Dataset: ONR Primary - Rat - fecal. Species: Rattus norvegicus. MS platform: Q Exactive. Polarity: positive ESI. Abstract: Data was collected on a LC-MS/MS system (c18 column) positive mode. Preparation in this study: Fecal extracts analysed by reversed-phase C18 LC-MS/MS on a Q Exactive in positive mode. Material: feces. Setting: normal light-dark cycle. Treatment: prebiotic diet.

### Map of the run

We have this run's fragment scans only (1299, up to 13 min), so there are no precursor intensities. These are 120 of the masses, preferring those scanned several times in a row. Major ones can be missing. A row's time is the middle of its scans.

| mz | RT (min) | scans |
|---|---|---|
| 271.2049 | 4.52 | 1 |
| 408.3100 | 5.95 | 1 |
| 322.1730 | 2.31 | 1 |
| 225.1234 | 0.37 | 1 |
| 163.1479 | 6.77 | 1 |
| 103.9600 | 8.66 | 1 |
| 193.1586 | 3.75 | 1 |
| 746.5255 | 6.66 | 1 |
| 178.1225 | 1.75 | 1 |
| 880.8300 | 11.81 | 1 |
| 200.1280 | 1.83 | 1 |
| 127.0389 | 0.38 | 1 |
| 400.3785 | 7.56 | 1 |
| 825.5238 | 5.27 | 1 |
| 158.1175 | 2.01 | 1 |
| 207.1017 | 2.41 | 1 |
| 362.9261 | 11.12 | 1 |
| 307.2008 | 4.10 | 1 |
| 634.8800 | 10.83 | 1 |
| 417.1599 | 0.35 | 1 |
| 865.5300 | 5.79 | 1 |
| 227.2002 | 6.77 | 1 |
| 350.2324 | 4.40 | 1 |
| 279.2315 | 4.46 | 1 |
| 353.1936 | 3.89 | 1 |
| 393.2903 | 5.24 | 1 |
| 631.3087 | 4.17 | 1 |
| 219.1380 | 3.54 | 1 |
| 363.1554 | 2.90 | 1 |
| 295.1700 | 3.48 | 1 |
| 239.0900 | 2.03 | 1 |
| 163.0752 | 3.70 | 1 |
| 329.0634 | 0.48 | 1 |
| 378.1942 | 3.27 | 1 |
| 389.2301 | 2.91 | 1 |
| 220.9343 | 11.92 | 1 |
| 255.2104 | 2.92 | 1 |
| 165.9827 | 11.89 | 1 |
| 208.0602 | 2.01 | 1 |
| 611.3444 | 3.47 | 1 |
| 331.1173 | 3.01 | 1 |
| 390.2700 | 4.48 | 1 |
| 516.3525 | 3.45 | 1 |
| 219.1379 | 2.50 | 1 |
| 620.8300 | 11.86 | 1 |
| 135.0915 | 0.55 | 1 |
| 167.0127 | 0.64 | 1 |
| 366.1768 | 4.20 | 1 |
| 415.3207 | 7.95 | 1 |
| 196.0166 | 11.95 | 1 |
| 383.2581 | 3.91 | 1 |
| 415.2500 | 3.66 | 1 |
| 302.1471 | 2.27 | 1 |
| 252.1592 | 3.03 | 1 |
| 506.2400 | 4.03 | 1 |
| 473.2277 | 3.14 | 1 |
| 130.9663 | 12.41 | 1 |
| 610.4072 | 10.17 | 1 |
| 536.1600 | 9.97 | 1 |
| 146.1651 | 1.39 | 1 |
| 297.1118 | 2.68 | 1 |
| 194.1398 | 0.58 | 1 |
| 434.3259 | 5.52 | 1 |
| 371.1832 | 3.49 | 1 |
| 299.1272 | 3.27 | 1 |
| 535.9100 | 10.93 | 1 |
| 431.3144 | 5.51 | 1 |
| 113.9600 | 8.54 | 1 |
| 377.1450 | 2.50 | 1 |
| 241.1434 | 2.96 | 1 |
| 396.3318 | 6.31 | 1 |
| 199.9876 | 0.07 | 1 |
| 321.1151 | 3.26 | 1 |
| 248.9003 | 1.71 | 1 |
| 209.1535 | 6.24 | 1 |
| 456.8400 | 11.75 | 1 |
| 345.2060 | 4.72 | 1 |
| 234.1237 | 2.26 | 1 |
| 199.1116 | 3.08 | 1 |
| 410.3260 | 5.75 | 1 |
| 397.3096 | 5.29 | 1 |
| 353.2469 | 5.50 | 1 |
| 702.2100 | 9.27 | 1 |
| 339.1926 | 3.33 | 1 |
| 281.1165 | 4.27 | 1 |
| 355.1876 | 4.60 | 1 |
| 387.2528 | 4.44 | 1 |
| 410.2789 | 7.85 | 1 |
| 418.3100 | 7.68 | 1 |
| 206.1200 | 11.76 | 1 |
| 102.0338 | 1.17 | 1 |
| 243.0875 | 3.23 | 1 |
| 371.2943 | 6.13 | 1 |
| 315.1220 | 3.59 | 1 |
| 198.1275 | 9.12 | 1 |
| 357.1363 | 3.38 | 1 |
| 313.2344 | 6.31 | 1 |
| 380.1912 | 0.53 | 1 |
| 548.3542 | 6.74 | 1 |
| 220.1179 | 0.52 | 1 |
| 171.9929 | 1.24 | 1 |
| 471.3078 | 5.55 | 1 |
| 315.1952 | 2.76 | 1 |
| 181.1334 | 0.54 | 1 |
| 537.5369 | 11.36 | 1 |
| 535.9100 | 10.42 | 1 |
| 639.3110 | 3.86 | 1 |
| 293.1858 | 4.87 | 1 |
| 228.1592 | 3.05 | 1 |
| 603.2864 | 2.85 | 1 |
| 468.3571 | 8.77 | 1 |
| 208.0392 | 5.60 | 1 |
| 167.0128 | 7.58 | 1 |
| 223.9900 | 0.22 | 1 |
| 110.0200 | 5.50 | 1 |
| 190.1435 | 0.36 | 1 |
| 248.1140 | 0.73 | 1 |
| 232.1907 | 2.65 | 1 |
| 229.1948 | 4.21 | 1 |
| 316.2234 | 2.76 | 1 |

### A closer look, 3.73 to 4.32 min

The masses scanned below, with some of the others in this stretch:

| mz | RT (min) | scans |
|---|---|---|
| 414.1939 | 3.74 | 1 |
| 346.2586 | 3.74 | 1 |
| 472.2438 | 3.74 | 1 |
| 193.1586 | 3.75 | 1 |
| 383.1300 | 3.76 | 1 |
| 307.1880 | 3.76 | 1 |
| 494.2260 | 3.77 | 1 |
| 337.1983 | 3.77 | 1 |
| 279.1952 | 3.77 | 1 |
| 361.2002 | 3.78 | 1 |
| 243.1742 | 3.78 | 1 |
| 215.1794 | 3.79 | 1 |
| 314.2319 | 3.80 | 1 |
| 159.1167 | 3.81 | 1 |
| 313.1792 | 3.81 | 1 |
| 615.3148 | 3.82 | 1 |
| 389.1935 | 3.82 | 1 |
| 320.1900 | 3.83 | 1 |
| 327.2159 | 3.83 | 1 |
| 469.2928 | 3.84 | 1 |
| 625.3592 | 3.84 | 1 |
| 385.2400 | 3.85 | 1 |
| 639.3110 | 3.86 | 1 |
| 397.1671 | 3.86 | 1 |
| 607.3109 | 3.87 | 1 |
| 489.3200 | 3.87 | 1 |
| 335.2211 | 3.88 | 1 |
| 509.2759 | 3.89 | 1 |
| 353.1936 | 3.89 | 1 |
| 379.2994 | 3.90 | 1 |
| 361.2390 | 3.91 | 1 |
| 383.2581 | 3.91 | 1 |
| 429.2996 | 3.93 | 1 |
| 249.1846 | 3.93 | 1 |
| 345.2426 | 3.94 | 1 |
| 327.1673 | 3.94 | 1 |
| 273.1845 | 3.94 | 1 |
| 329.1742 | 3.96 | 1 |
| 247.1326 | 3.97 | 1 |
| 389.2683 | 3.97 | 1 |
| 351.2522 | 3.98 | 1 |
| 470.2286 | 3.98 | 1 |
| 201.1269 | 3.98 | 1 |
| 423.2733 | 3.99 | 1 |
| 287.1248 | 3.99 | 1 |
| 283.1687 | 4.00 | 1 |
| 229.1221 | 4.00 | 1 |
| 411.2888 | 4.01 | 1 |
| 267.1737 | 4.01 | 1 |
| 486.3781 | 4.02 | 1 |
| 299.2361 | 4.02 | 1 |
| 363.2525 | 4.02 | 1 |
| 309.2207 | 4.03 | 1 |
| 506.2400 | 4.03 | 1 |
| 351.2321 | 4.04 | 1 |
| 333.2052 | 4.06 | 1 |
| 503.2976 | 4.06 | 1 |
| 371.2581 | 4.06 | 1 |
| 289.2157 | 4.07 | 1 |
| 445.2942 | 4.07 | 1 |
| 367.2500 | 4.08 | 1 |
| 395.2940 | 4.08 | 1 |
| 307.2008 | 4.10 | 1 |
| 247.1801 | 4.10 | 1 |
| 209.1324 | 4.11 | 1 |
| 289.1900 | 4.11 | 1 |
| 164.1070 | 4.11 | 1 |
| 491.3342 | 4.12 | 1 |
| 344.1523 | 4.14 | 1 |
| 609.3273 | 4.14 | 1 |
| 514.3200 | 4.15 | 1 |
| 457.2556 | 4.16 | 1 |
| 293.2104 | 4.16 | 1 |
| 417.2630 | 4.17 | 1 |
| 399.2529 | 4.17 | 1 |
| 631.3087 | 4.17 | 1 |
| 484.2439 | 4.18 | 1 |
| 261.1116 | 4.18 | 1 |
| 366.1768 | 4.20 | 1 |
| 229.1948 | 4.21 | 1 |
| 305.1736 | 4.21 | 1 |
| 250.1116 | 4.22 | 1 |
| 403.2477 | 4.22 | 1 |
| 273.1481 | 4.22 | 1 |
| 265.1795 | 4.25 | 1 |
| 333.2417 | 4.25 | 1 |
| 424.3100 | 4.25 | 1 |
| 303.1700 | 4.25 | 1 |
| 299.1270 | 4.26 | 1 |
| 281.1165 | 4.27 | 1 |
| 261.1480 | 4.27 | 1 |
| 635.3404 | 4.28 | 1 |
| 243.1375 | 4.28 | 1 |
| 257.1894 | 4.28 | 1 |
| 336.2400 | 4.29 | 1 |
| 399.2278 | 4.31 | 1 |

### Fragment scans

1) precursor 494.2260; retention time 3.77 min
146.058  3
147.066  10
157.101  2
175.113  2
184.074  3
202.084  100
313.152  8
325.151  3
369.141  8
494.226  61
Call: Ion formula probably C25H33N3NaO6+. This ion alone may not settle the call. (p = 0.81).
Peaks: 494.226: C25H33N3NaO6+ precursor; 369.141: C18H22N2NaO5+; 313.152: C16H22N2NaO3+; 202.084: C10H13NNaO2+; 147.066: C6H11O4+

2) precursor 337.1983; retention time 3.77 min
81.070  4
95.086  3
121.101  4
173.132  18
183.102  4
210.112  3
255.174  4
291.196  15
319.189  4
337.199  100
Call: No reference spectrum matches. No confident formula. Precursor loses H2O to 319.189. Low-mass fragments fit 173.132 C13H17+, 121.101 C9H13+, 95.086 C7H11+, 81.070 C6H9+.

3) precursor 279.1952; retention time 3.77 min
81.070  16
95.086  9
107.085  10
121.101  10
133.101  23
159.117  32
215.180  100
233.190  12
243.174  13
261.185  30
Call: Composition C17H27O3+; not identified further. (p = 0.99).
Peaks: 261.185: C17H25O2+; 243.174: C17H23O+; 233.190: C16H25O+; 215.180: C16H23+; 159.117: C12H15+; 133.101: C10H13+; 121.101: C9H13+; 107.085: C8H11+; 95.086: C7H11+; 81.070: C6H9+

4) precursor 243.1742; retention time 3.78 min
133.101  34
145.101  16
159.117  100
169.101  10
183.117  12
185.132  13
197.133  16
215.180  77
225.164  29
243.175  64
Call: Composition C17H23O+; not identified further. (p = 1.00).
Peaks: 243.175: C17H23O+ precursor; 225.164: C17H21+; 215.180: C16H23+; 197.133: C15H17+; 185.132: C14H17+; 183.117: C14H15+; 169.101: C13H13+; 159.117: C12H15+; 145.101: C11H13+; 133.101: C10H13+

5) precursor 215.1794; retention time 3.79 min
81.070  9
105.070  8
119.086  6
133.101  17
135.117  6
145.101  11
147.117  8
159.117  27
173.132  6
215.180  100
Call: Composition C16H23+; not identified further. (p = 1.00).
Peaks: 215.180: C16H23+ precursor; 173.132: C13H17+; 159.117: C12H15+; 147.117: C11H15+; 145.101: C11H13+; 135.117: C10H15+; 133.101: C10H13+; 119.086: C9H11+; 105.070: C8H9+; 81.070: C6H9+

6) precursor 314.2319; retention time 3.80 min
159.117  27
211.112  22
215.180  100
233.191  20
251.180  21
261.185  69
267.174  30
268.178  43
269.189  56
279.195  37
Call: Ion C17H32NO4+, likely [M+NH4]+ of C17H28O4; structure open. (p = 0.87).
Peaks: 279.195: C17H27O3+; 261.185: C17H25O2+; 233.191: C16H25O+; 215.180: C16H23+; 159.117: C12H15+

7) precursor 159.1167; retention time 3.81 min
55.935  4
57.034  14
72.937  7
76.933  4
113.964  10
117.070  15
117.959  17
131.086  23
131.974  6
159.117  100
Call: Composition C12H15+; not identified further. A better scan would help confirm this.

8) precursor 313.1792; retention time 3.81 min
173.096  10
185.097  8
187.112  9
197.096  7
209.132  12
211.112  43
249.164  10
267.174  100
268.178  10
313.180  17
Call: Level 3: related to the [M+H-H2O]+ ion of 7-hydroxy-1,4a-dimethyl-9-oxo-7-propan-2-yl-2,3,4,4b,5,6,10,10a-octahydrophenanthrene-1-carboxylic acid, CC(C)C1(O)C=C2C(=O)CC3C(C)(C(=O)O)CCCC3(C)C2CC1, with -H4 (-4.0313 Da). Ion formula C20H25O3+. The link is tentative.
Peaks: 313.180: C20H25O3+ precursor; 267.174: C19H23O+; 249.164: C19H21+; 211.112: C15H15O+; 209.132: C16H17+; 197.096: C14H13O+; 185.097: C13H13O+

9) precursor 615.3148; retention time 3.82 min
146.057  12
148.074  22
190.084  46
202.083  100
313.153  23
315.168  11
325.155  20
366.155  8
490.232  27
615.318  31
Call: [M+Na]+ of C33H44N4O6; best candidate, uncertain: Urobilinogen, CCC1=C(C)C(Cc2[nH]c(Cc3[nH]c(CC4NC(=O)C(C)=C4CC)c(C)c3CCC(=O)O)c(CCC(=O)O)c2C)NC1=O. (p = 0.69).
Ranked candidates for C33H44N4O6 [M+Na]+: Urobilinogen, CCC1=C(C)C(Cc2[nH]c(Cc3[nH]c(CC4NC(=O)C(C)=C4CC)c(C)c3CCC(=O)O)c(CCC(=O)O)c2C)NC1=O: 69%; CCC1=C(C)C(Cc2[nH]c(Cc3[nH]c(CC4NC(=O)C(CC)=C4C)c(C)c3CCC(=O)O)c(CCC(=O)O)c2C)NC1=O: 8%; something else: 23%
Peaks: 615.318: C33H44N4NaO6+ precursor; 325.155: C19H21N2O3+; 315.168: C16H24N2NaO3+; 313.153: C16H22N2NaO3+; 202.083: C10H13NNaO2+; 190.084: C9H13NNaO2+; 148.074: C7H11NNaO+; 146.057: C7H9NNaO+

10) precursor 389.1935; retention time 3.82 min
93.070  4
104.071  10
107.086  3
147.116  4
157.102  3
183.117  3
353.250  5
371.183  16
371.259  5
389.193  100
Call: Ion formula probably C20H30NaO6+. (p = 0.90).
Peaks: 389.193: C20H30NaO6+ precursor; 371.183: C20H28NaO5+; 183.117: C14H15+; 157.102: C12H13+; 147.116: C11H15+; 107.086: C8H11+; 93.070: C7H9+

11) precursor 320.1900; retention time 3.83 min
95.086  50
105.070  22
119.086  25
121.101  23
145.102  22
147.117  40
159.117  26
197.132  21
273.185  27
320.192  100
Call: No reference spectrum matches. No confident formula. Low-mass fragments fit 159.117 C12H15+, 147.117 C11H15+, 145.102 C11H13+, 121.101 C9H13+, 119.086 C9H11+, 105.070 C8H9+, 95.086 C7H11+.

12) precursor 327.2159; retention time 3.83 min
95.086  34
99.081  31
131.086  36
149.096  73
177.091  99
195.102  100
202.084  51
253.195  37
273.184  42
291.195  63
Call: Ion formula probably C18H31O5+. A better scan would help confirm this. (p = 0.88).
Peaks: 291.195: C18H27O3+; 273.184: C18H25O2+; 195.102: C11H15O3+; 177.091: C11H13O2+; 149.096: C10H13O+; 131.086: C10H11+; 99.081: C6H11O+; 95.086: C7H11+

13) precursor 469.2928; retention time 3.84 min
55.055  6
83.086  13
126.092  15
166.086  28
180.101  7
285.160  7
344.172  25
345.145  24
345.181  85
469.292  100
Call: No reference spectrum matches. No confident formula. Low-mass fragments fit 126.092 C7H12NO+, 83.086 C6H11+, 55.055 C4H7+.

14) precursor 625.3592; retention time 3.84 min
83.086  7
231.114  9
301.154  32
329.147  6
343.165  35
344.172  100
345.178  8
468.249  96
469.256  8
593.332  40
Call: Ion C34H49N4O7+, likely [M+H]+ of C34H48N4O7; structure open. (p = 0.98).
Peaks: 593.332: C33H45N4O6+; 468.249: C26H34N3O5+; 344.172: C19H24N2O4+•; 343.165: C19H23N2O4+; 301.154: C17H21N2O3+; 231.114: C13H15N2O2+; 83.086: C6H11+

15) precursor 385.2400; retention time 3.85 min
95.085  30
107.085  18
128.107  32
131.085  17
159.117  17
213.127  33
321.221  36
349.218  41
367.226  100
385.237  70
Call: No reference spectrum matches. No confident formula. Precursor loses 2 H2O to 349.218. Low-mass fragments fit 159.117 C12H15+, 131.085 C10H11+, 128.107 C7H14NO+, 107.085 C8H11+, 95.085 C7H11+.

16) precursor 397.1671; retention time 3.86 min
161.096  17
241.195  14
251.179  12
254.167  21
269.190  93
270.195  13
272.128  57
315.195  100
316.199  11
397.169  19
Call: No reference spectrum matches. No confident formula.

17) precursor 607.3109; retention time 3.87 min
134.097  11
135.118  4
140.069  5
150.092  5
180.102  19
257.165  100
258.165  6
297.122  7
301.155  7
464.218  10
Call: Ion C33H43N4O7+, likely [M+H]+ of C33H42N4O7; structure open. A better scan would help confirm this. (p = 0.82).
Peaks: 464.218: C26H30N3O5+; 301.155: C17H21N2O3+; 297.122: C17H17N2O3+; 257.165: C16H21N2O+; 180.102: C10H14NO2+; 150.092: C9H12NO+; 135.118: C10H15+; 134.097: C9H12N+

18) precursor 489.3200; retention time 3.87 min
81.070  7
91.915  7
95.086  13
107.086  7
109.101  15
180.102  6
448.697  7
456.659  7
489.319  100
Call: Ion formula probably C29H45O6+. (p = 0.57).
Ranked candidates for C29H44O6 [M+H]+: CC(=O)OC1CC2(C)C(CC1O)C(=O)C=C1C2CCC2(C)C1CC1OC(CCC(C)(C)O)C(C)C12: 12%; something else: 88%
Peaks: 489.319: C29H45O6+ precursor; 109.101: C8H13+; 107.086: C8H11+; 95.086: C7H11+; 81.070: C6H9+

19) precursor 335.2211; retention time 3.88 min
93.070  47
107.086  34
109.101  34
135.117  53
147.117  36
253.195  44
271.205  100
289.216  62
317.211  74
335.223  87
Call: Ion C20H31O4+, likely [M+H]+ of C20H30O4; structure open. (p = 0.91).
Ranked candidates for C20H30O4 [M+H]+: Agathic acid, C=C1CCC2C(C)(C(=O)O)CCCC2(C)C1CCC(C)=CC(=O)O: 17%; C=CC1(C)CC(O)C2(CCC3C(C)(C(=O)O)CCCC3(C)C2=O)C1: 11%; CC1(C(=O)O)CCCC2(C)C3CCC4CC3(CCC12)CC4C(=O)O: 7%; something else: 65%
Peaks: 335.223: C20H31O4+ precursor; 317.211: C20H29O3+; 289.216: C19H29O2+; 271.205: C19H27O+; 253.195: C19H25+; 147.117: C11H15+; 135.117: C10H15+; 109.101: C8H13+; 107.086: C8H11+; 93.070: C7H9+

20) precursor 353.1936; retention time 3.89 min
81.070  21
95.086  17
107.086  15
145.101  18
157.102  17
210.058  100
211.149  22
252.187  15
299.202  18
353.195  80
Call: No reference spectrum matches. No confident formula. Low-mass fragments fit 157.102 C12H13+, 145.101 C11H13+, 107.086 C8H11+, 95.086 C7H11+, 81.070 C6H9+.

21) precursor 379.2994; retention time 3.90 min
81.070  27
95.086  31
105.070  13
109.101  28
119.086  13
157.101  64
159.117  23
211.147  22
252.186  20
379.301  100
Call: Composition C27H39O+; not identified further. (p = 1.00).
Peaks: 379.301: C27H39O+ precursor; 211.147: C16H19+; 159.117: C12H15+; 157.101: C12H13+; 119.086: C9H11+; 109.101: C8H13+; 105.070: C8H9+; 95.086: C7H11+; 81.070: C6H9+

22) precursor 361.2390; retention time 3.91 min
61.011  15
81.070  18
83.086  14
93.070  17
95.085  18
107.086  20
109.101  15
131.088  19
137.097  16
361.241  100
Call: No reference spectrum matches. Tentative formulas, best first: C19H37O4S+, score 0.83. The first would be C19H36O4S as [M+H]+. Assuming C19H37O4S+: fragment formulas: 137.097 C9H13O+, 131.088 C7H15S+, 109.101 C8H13+, 107.086 C8H11+, 95.085 C7H11+, 93.070 C7H9+, 83.086 C6H11+, 81.070 C6H9+, 61.011 C2H5S+.

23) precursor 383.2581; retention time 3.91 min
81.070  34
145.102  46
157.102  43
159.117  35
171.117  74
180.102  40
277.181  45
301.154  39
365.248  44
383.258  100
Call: Composition C25H35O3+; not identified further. (p = 0.98).
Peaks: 383.258: C25H35O3+ precursor; 365.248: C25H33O2+; 277.181: C17H25O3+; 171.117: C13H15+; 159.117: C12H15+; 157.102: C12H13+; 145.102: C11H13+; 81.070: C6H9+

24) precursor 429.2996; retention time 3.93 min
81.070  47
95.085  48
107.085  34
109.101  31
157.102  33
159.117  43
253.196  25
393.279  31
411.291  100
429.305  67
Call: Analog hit: Gitoxigenin | CC12CCC(O)CC1CCC1C2CCC2(C)C(C3=CC(=O)OC3)C(O)CC12O | [M+H-H2O]+ | delta +56.0626 | +C4H8. Ion formula C27H41O4+. The formula is firmer than the structure.
Peaks: 429.305: C27H41O4+ precursor; 411.291: C27H39O3+; 393.279: C27H37O2+; 253.196: C19H25+; 159.117: C12H15+; 157.102: C12H13+; 109.101: C8H13+; 107.085: C8H11+; 95.085: C7H11+; 81.070: C6H9+

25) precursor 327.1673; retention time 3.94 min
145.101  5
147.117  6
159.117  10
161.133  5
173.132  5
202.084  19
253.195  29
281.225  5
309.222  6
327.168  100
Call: Ion formula probably C17H24N2NaO3+. A better scan would help confirm this. (p = 0.79).
Peaks: 327.168: C17H24N2NaO3+ precursor; 202.084: C10H13NNaO2+; 173.132: C13H17+; 161.133: C12H17+; 159.117: C12H15+; 147.117: C11H15+; 145.101: C11H13+

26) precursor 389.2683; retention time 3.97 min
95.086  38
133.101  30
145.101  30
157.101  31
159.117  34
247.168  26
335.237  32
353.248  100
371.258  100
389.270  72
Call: Ion C24H37O4+, likely [M+H-2H2O]+ of C24H40O6; structure open. (p = 0.82).
Ranked candidates: 3beta,7alpha,12alpha-Trihydroxychol-5-en-24-oic Acid, CC(CCC(=O)O)C1CCC2C3C(O)C=C4CC(O)CCC4(C)C3CC(O)C12C as [M+H-H2O]+: 11%; CC(CCC(=O)O)C1CCC2C3C(O)C(O)C4CC(O)CCC4(C)C3CC(O)C12C as [M+H-2H2O]+: 5%; CC(CCC(=O)O)C1CCC2C3C(=O)C(O)C4CC(O)CCC4(C)C3CCC12C as [M+H-H2O]+: 4%; something else: 80%
Peaks: 389.270: C24H37O4+ precursor; 371.258: C24H35O3+; 353.248: C24H33O2+; 335.237: C24H31O+; 159.117: C12H15+; 157.101: C12H13+; 145.101: C11H13+; 133.101: C10H13+; 95.086: C7H11+

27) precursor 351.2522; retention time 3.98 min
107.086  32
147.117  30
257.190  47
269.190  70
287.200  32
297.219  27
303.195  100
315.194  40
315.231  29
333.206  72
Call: Ion formula probably C21H35O4+. (p = 0.57).
Ranked candidates for C21H34O4 [M+H]+: 3alpha,20alpha,21-Trihydroxy-5beta-pregnane-11-one, CC12CC(=O)C3C(CCC4CC(O)CCC43C)C1CCC2C(O)CO: 13%; Pregnanetriolone, CC(O)C1(O)CCC2C3CCC4CC(O)CCC4(C)C3C(=O)CC21C: 6%; something else: 81%
Peaks: 303.195: C19H27O3+; 287.200: C19H27O2+; 269.190: C19H25O+; 257.190: C18H25O+; 147.117: C11H15+; 107.086: C8H11+

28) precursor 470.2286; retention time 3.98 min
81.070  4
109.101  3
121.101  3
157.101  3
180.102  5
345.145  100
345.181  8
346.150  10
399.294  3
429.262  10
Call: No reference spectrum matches. Tentative formulas, best first: C25H32N3O6+, score 0.16.

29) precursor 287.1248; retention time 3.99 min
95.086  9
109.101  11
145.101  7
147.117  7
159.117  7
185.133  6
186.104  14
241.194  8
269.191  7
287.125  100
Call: Ion C15H20NaO4+, likely [M+Na]+ of C15H20O4; structure open. (p = 0.73).
Peaks: 287.125: C15H20NaO4+ precursor; 186.104: C13H14O+•; 185.133: C14H17+; 159.117: C12H15+; 147.117: C11H15+; 145.101: C11H13+; 109.101: C8H13+; 95.086: C7H11+

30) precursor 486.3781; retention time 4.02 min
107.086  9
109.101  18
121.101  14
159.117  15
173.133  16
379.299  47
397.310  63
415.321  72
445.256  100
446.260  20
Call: Ion C27H52NO6+, likely [M+NH4]+ of C27H48O6; structure open. (p = 0.95). Class: Steroids and steroid derivatives.
Peaks: 415.321: C27H43O3+; 397.310: C27H41O2+; 173.133: C13H17+; 159.117: C12H15+; 121.101: C9H13+; 109.101: C8H13+; 107.086: C8H11+

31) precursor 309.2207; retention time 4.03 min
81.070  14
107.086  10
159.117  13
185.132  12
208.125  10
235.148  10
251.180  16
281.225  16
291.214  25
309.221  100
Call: Ion formula probably C22H29O+. (p = 0.57).
Peaks: 309.221: C22H29O+ precursor; 251.180: C19H23+; 235.148: C18H19+; 208.125: C16H16+•; 185.132: C14H17+; 159.117: C12H15+; 107.086: C8H11+; 81.070: C6H9+

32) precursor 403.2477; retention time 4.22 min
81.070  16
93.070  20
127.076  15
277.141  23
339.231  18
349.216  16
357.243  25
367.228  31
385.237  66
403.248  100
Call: Composition C24H35O5+; not identified further. (p = 1.00). Class: Steroids and steroid derivatives.
Peaks: 403.248: C24H35O5+ precursor; 385.237: C24H33O4+; 367.228: C24H31O3+; 357.243: C23H33O3+; 349.216: C24H29O2+; 339.231: C23H31O2+; 127.076: C7H11O2+; 93.070: C7H9+; 81.070: C6H9+

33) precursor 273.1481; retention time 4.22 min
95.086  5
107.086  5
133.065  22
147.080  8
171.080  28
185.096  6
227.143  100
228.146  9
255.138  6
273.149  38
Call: Composition C17H21O3+; not identified further. (p = 1.00).
Peaks: 273.149: C17H21O3+ precursor; 255.138: C17H19O2+; 227.143: C16H19O+; 185.096: C13H13O+; 171.080: C12H11O+; 147.080: C10H11O+; 133.065: C9H9O+; 107.086: C8H11+; 95.086: C7H11+

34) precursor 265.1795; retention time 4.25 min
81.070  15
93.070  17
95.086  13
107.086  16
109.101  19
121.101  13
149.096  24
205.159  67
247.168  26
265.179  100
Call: Composition C16H25O3+; not identified further. (p = 1.00).
Peaks: 265.179: C16H25O3+ precursor; 205.159: C14H21O+; 149.096: C10H13O+; 121.101: C9H13+; 109.101: C8H13+; 107.086: C8H11+; 95.086: C7H11+; 93.070: C7H9+; 81.070: C6H9+

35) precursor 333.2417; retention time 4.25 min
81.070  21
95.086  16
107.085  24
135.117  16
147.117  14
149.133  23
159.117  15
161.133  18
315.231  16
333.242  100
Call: Ion C21H33O3+, likely [M+H]+ of C21H32O3; structure open. (p = 0.92). Class: Steroids and steroid derivatives.
Ranked candidates for C21H32O3 [M+H]+: CC12CCC3C(CCC4CC(O)CCC43C)C1CC=C2C(=O)CO (in silico): 10%; Alfaxalone, CC(=O)C1CCC2C3CCC4CC(O)CCC4(C)C3C(=O)CC12C: 7%; CC(=O)C1=CC(O)C2C3CCC4CC(O)CCC4(C)C3CCC12C: 6%; CC(=O)C1CC2C3CCC4CC(O)CCC4(C)C3CCC2(C)C1=O: 4%; CC(=O)C12OC1CC1C3CCC4CC(O)CCC4(C)C3CCC12C: 3%; something else: 70%
Peaks: 333.242: C21H33O3+ precursor; 315.231: C21H31O2+; 161.133: C12H17+; 159.117: C12H15+; 149.133: C11H17+; 147.117: C11H15+; 135.117: C10H15+; 107.085: C8H11+; 95.086: C7H11+; 81.070: C6H9+

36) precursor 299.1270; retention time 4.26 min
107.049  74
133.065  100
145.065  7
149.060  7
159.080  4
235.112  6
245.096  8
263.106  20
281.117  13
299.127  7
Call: C18H18O4, seen as [M+H]+. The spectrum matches Enterolactone, O=C1OCC(Cc2cccc(O)c2)C1Cc1cccc(O)c1 (MSI level 2).
Peaks: 299.127: C18H19O4+ precursor; 281.117: C18H17O3+; 263.106: C18H15O2+; 245.096: C18H13O+; 235.112: C17H15O+; 159.080: C11H11O+; 149.060: C9H9O2+; 145.065: C10H9O+; 133.065: C9H9O+; 107.049: C7H7O+ from *Cc1cccc(O)c1

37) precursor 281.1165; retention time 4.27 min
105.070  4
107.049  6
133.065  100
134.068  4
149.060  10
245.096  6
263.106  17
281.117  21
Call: Comes out with scan 36, and together they fit one molecule, C18H18O4, as [M+H]+ there and [M+H-H2O]+ here. So this ion is probably C18H17O3+.
Peaks: 281.117: C18H17O3+ precursor; 263.106: C18H15O2+; 245.096: C18H13O+; 149.060: C9H9O2+; 133.065: C9H9O+; 107.049: C7H7O+

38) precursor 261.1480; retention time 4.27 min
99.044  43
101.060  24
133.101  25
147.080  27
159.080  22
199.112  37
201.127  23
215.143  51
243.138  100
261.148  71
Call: Ion C16H21O3+, likely [M+H]+ of C16H20O3; structure open. (p = 0.81).
Ranked candidates: CC(O)C=CC1C=CC(=O)C1=CCCCCCC(=O)O as [M+H-H2O]+: 5%; CC=CCC1C=CC(=O)C1=CCC1CCCC(=O)O1 as [M+H]+: 5%; something else: 90%
Peaks: 261.148: C16H21O3+ precursor; 243.138: C16H19O2+; 215.143: C15H19O+; 201.127: C14H17O+; 199.112: C14H15O+; 159.080: C11H11O+; 147.080: C10H11O+; 133.101: C10H13+; 101.060: C5H9O2+; 99.044: C5H7O2+

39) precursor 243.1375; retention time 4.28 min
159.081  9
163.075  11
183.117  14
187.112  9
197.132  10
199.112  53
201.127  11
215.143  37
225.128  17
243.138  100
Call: Elutes with scan 38, and together they fit one molecule, C16H20O3, as [M+H]+ there and [M+H-H2O]+ here. That would make the ion C16H19O2+.
Peaks: 243.138: C16H19O2+ precursor; 225.128: C16H17O+; 215.143: C15H19O+; 201.127: C14H17O+; 199.112: C14H15O+; 197.132: C15H17+; 187.112: C13H15O+; 183.117: C14H15+; 163.075: C10H11O2+; 159.081: C11H11O+

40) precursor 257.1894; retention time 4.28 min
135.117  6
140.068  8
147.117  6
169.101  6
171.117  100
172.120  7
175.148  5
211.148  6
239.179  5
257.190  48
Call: Composition C18H25O+; not identified further. (p = 0.99).
Peaks: 257.190: C18H25O+ precursor; 239.179: C18H23+; 211.148: C16H19+; 175.148: C13H19+; 171.117: C13H15+; 169.101: C13H13+; 147.117: C11H15+; 135.117: C10H15+

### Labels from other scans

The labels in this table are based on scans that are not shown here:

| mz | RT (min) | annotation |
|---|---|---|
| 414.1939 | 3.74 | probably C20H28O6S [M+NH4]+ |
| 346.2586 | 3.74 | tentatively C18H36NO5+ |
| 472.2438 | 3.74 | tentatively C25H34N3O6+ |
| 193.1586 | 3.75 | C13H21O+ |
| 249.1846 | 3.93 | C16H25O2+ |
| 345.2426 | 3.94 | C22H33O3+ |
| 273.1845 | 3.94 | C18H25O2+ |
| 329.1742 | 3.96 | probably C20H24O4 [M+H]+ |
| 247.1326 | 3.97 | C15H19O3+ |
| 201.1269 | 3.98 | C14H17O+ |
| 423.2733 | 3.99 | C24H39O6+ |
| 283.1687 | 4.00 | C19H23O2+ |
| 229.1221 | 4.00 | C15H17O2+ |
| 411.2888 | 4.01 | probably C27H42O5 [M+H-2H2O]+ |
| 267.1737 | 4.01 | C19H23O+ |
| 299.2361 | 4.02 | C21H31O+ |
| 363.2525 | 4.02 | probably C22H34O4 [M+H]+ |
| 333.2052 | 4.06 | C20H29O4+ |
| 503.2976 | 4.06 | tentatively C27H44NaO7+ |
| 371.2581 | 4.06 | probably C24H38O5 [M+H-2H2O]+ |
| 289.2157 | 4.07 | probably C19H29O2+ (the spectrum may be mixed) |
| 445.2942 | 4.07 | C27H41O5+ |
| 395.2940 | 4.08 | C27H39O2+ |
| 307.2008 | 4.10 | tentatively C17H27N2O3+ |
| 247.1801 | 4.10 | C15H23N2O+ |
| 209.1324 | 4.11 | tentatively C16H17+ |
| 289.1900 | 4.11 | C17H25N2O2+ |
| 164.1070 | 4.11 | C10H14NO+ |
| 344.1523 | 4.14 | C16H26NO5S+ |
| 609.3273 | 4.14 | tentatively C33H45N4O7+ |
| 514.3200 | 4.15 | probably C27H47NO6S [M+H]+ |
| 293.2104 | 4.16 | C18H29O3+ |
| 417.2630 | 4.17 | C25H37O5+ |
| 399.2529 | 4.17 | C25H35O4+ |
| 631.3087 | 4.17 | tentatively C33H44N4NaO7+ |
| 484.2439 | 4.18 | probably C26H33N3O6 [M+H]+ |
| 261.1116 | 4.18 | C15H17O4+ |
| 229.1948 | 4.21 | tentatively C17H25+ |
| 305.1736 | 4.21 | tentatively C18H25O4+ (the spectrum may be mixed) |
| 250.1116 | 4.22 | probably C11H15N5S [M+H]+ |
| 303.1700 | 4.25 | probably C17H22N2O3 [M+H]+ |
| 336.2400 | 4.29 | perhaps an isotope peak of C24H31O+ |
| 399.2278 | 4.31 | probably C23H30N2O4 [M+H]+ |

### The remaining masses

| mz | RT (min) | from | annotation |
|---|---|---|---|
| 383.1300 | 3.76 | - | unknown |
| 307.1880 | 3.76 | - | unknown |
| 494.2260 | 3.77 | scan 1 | tentatively C25H33N3NaO6+ |
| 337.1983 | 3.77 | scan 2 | unknown |
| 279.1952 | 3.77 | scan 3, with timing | probably [M+H-H2O]+ of the molecule that gives 314.2319 (C17H28O4) |
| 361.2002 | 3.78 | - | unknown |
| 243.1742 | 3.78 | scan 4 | C17H23O+ |
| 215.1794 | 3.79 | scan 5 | C16H23+ |
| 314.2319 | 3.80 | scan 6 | probably C17H28O4 [M+NH4]+ |
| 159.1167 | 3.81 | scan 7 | probably C12H15+ |
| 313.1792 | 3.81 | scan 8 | C20H25O3+ |
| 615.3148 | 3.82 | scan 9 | tentatively Urobilinogen, C33H44N4O6 [M+Na]+ |
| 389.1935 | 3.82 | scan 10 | tentatively C20H30NaO6+ |
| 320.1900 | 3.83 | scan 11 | unknown |
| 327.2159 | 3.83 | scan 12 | tentatively C18H31O5+ |
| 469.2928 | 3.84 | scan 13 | unknown |
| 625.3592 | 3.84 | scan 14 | probably C34H48N4O7 [M+H]+ |
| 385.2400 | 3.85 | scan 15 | unknown |
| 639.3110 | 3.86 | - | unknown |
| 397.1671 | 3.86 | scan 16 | unknown |
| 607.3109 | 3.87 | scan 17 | probably C33H42N4O7 [M+H]+ |
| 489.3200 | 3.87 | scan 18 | tentatively C29H45O6+ |
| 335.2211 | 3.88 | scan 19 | probably C20H30O4 [M+H]+ |
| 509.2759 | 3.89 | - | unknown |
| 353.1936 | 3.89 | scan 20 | unknown |
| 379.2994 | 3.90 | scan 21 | C27H39O+ |
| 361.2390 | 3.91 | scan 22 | unknown |
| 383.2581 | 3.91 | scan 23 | C25H35O3+ |
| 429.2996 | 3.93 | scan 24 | C27H41O4+ |
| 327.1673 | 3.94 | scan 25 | tentatively C17H24N2NaO3+ |
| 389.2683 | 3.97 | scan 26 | probably C24H40O6 [M+H-2H2O]+ |
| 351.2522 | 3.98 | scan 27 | tentatively C21H35O4+ |
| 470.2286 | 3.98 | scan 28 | unknown |
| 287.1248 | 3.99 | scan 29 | probably C15H20O4 [M+Na]+ |
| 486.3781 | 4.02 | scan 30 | probably C27H48O6 [M+NH4]+ |
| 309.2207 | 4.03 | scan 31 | tentatively C22H29O+ |
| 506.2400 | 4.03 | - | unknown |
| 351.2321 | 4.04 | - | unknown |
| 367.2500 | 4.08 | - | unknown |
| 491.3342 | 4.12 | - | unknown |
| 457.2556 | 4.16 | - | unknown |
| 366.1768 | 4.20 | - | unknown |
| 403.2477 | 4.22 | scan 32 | C24H35O5+ |
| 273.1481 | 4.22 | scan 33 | C17H21O3+ |
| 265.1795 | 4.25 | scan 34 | C16H25O3+ |
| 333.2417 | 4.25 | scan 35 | probably C21H32O3 [M+H]+ |
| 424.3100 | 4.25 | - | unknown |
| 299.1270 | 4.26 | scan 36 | putatively Enterolactone, C18H18O4 [M+H]+ |
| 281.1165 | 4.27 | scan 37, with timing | probably [M+H-H2O]+ of the molecule that gives 299.1270 (putatively Enterolactone) |
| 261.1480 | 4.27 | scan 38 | probably C16H20O3 [M+H]+ |
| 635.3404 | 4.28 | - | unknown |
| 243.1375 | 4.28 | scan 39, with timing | probably [M+H-H2O]+ of the molecule that gives 261.1480 (C16H20O3) |
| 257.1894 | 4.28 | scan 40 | C18H25O+ |

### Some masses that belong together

- At 3.80 min, 2 masses probably come from one molecule, C17H28O4: 314.2319 [M+NH4]+ and 279.1952 [M+H-H2O]+.
- At 4.26 min, 2 masses probably come from one molecule, putatively Enterolactone (C18H18O4): 299.1270 [M+H]+ and 281.1165 [M+H-H2O]+.
- At 4.27 min, 2 masses probably come from one molecule, C16H20O3: 261.1480 [M+H]+ and 243.1375 [M+H-H2O]+.